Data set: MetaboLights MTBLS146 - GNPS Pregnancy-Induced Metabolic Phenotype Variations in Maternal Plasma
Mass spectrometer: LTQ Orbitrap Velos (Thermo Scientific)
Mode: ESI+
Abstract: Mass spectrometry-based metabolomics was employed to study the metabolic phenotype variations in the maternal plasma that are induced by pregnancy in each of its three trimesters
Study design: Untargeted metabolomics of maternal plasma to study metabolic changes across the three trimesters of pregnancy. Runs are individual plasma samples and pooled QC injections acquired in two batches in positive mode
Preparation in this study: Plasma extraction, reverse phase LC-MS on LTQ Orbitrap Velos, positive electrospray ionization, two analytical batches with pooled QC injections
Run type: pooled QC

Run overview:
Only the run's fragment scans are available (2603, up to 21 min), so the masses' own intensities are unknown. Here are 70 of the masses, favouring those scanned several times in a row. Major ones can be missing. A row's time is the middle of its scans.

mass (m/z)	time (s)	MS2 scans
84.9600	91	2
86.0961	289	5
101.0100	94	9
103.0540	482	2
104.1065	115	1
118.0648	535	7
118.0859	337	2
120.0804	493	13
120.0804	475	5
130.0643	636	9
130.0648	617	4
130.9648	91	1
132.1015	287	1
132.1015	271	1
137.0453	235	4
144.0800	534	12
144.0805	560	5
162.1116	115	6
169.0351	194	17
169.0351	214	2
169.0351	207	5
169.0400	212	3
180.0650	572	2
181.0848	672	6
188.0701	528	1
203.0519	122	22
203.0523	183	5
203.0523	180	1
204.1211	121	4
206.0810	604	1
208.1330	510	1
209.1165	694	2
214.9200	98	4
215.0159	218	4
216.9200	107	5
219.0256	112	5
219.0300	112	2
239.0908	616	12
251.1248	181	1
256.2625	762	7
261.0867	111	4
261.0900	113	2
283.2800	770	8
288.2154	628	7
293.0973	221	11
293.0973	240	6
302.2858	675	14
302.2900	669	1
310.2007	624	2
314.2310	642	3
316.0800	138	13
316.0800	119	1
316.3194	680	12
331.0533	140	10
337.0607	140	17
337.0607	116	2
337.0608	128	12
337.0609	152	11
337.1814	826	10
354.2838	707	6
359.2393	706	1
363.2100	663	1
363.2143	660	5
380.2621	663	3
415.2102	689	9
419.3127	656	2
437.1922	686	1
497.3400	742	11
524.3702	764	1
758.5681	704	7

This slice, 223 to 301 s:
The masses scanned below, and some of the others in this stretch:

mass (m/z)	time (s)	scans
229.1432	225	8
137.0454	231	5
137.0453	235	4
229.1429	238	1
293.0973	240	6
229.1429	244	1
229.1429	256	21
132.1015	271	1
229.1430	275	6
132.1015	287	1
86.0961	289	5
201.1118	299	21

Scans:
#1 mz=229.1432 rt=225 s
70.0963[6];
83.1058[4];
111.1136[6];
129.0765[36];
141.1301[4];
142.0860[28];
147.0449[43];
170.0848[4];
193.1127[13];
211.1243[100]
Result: Composition C12H21O4+; not identified further. A better scan would help confirm this. Some main peaks are unassigned, so the spectrum may be mixed.

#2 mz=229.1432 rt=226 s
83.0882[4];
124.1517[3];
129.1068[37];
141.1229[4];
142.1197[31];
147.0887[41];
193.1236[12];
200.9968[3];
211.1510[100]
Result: Best ion formula, uncertain: C12H21O4+. A better scan would help confirm this. Some main peaks are unassigned, so the spectrum may be mixed.

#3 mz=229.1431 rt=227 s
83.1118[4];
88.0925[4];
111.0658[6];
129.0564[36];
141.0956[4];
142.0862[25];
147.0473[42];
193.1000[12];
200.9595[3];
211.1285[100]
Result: Best ion formula, uncertain: C12H21O4+. A better scan would help confirm this. Some main peaks are unassigned, so the spectrum may be mixed.

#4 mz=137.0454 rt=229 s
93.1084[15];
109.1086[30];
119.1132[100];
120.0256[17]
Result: Best ion formula, uncertain: C5H5N4O+. A better scan would help confirm this. Some main peaks are unassigned, so the spectrum may be mixed.

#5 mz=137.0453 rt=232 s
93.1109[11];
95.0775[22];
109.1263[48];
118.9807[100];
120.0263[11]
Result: Best ion formula, uncertain: C4H9O5+. A better scan would help confirm this. Some main peaks are unassigned, so the spectrum may be mixed.

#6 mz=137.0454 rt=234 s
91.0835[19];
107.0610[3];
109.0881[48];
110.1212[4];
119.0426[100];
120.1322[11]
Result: Best ion formula, uncertain: C5H5N4O+. A better scan would help confirm this. Some main peaks are unassigned, so the spectrum may be mixed.

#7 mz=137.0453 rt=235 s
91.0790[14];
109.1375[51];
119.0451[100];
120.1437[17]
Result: Best ion formula, uncertain: C5H5N4O+. A better scan would help confirm this. Some main peaks are unassigned, so the spectrum may be mixed.

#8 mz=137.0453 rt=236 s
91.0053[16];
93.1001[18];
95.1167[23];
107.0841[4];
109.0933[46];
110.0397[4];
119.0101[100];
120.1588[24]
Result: Best ion formula, uncertain: C5H5N4O+. A better scan would help confirm this.

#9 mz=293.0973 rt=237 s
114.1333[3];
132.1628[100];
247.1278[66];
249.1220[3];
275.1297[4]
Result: Best ion formula, uncertain: C10H17N2O8+. Another ion of the same compound would help confirm this. Some main peaks are unassigned, so the spectrum may be mixed.

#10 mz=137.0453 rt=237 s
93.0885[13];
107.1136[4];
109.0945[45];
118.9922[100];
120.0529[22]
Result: Best ion formula, uncertain: C5H5N4O+. A better scan would help confirm this. Some main peaks are unassigned, so the spectrum may be mixed.

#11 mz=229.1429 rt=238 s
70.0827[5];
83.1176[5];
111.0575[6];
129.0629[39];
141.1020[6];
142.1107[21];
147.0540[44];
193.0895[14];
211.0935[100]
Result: Best ion formula, uncertain: C12H21O4+. A better scan would help confirm this. Some main peaks are unassigned, so the spectrum may be mixed.

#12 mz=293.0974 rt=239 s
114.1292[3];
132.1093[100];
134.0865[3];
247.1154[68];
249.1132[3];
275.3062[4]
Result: Likely metal adduct ion. A better scan would help confirm this. Estimated probability 0.81.

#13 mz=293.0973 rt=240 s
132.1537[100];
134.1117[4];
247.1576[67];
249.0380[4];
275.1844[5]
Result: Best ion formula, uncertain: C10H17N2O8+. Another ion of the same compound would help confirm this. Some main peaks are unassigned, so the spectrum may be mixed.

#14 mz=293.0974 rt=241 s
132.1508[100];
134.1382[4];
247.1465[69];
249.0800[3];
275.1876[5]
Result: Best ion formula, uncertain: C10H17N2O8+. Another ion of the same compound would help confirm this. Some main peaks are unassigned, so the spectrum may be mixed.

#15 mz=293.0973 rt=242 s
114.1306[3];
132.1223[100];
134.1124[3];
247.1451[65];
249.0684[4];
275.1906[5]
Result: Best ion formula, uncertain: C10H17N2O8+. Another ion of the same compound would help confirm this. Some main peaks are unassigned, so the spectrum may be mixed.

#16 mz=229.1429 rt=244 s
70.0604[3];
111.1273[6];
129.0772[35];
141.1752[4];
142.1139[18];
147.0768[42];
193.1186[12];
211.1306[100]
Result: Best ion formula, uncertain: C12H21O4+. A better scan would help confirm this.

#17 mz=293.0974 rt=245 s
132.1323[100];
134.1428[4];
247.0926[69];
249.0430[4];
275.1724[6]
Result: Best ion formula, uncertain: C10H17N2O8+. Another ion of the same compound would help confirm this. Some main peaks are unassigned, so the spectrum may be mixed.

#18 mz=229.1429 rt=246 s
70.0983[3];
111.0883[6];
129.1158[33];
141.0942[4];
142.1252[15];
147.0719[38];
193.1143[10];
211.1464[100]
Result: Best ion formula, uncertain: C12H21O4+. A better scan would help confirm this. Some main peaks are unassigned, so the spectrum may be mixed.

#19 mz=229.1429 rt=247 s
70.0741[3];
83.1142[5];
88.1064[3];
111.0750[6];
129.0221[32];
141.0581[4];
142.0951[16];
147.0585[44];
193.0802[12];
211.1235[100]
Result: Best ion formula, uncertain: C12H21O4+. A better scan would help confirm this. Some main peaks are unassigned, so the spectrum may be mixed.

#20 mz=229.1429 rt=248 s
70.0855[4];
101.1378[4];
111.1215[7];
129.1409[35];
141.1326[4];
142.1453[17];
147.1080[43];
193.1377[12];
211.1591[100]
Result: Best ion formula, uncertain: C12H21O4+. A better scan would help confirm this. Some main peaks are unassigned, so the spectrum may be mixed.

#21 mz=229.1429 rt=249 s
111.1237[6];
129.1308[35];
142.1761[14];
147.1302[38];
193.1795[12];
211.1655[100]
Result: Best ion formula, uncertain: C12H21O4+. A better scan would help confirm this. Some main peaks are unassigned, so the spectrum may be mixed.

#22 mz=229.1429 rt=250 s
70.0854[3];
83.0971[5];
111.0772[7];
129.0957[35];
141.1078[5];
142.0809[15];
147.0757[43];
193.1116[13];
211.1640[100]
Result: Best ion formula, uncertain: C12H21O4+. A better scan would help confirm this. Some main peaks are unassigned, so the spectrum may be mixed.

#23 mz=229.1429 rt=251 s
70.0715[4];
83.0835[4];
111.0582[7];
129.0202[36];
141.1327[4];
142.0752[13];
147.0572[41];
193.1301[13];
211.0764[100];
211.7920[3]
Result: Best ion formula, uncertain: C12H21O4+. A better scan would help confirm this. Some main peaks are unassigned, so the spectrum may be mixed.

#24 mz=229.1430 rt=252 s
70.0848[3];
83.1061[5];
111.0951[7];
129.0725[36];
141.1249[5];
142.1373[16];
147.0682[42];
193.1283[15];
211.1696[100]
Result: Composition C12H21O4+; not identified further. A better scan would help confirm this. Some main peaks are unassigned, so the spectrum may be mixed.

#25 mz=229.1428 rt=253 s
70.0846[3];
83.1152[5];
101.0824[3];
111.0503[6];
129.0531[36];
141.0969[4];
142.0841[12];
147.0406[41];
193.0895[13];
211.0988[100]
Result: Best ion formula, uncertain: C12H21O4+. A better scan would help confirm this. Some main peaks are unassigned, so the spectrum may be mixed.

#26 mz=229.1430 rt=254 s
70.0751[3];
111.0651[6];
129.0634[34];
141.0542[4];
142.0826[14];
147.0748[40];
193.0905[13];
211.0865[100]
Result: Best ion formula, uncertain: C12H21O4+. A better scan would help confirm this. Some main peaks are unassigned, so the spectrum may be mixed.

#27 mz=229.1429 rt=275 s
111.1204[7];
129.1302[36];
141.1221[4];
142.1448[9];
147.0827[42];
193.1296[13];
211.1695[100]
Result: Best ion formula, uncertain: C12H21O4+. A better scan would help confirm this. Some main peaks are unassigned, so the spectrum may be mixed.

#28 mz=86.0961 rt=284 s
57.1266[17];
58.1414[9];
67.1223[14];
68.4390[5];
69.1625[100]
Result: Composition C5H12N+; not identified further. A better scan would help confirm this. Some main peaks are unassigned, so the spectrum may be mixed.

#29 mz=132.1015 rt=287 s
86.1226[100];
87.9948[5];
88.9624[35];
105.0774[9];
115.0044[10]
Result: Best ion formula, uncertain: C6H14NO2+. A better scan would help confirm this. Some main peaks are unassigned, so the spectrum may be mixed.

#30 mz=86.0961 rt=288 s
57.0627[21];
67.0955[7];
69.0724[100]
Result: Best ion formula, uncertain: C5H12N+.

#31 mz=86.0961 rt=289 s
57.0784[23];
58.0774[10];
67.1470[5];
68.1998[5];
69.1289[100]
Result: Best ion formula, uncertain: C5H12N+. A better scan would help confirm this. Some main peaks are unassigned, so the spectrum may be mixed.

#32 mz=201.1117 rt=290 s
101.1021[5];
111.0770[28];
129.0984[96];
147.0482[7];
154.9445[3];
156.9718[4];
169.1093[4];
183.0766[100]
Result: Best ion formula, uncertain: C10H17O4+. A better scan would help confirm this. Some main peaks are unassigned, so the spectrum may be mixed.

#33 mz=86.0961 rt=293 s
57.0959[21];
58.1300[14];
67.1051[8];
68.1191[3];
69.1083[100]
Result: Best ion formula, uncertain: C5H12N+. A better scan would help confirm this. Some main peaks are unassigned, so the spectrum may be mixed.

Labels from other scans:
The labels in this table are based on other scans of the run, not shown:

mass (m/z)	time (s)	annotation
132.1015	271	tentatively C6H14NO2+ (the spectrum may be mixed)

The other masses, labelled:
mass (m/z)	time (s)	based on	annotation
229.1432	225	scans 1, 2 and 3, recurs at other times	probably C12H21O4+ (the spectrum may be mixed) (perhaps background, or a peak's tail)
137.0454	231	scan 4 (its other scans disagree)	tentatively C5H5N4O+ (the spectrum may be mixed)
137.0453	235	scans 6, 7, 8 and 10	tentatively C5H5N4O+ (the spectrum may be mixed)
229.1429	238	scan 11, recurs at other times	tentatively C12H21O4+ (the spectrum may be mixed) (perhaps background, or a peak's tail)
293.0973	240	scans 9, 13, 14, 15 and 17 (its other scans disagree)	tentatively C10H17N2O8+ (the spectrum may be mixed)
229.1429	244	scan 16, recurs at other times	tentatively C12H21O4+ (perhaps background, or a peak's tail)
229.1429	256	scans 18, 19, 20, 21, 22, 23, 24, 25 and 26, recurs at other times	tentatively C12H21O4+ (the spectrum may be mixed) (perhaps background, or a peak's tail)
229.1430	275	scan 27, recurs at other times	tentatively C12H21O4+ (the spectrum may be mixed) (perhaps background, or a peak's tail)
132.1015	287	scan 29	tentatively C6H14NO2+ (the spectrum may be mixed)
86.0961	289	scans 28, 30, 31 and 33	probably C5H12N+ (the spectrum may be mixed)
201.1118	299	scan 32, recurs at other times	tentatively C10H17O4+ (the spectrum may be mixed) (perhaps background, or a peak's tail)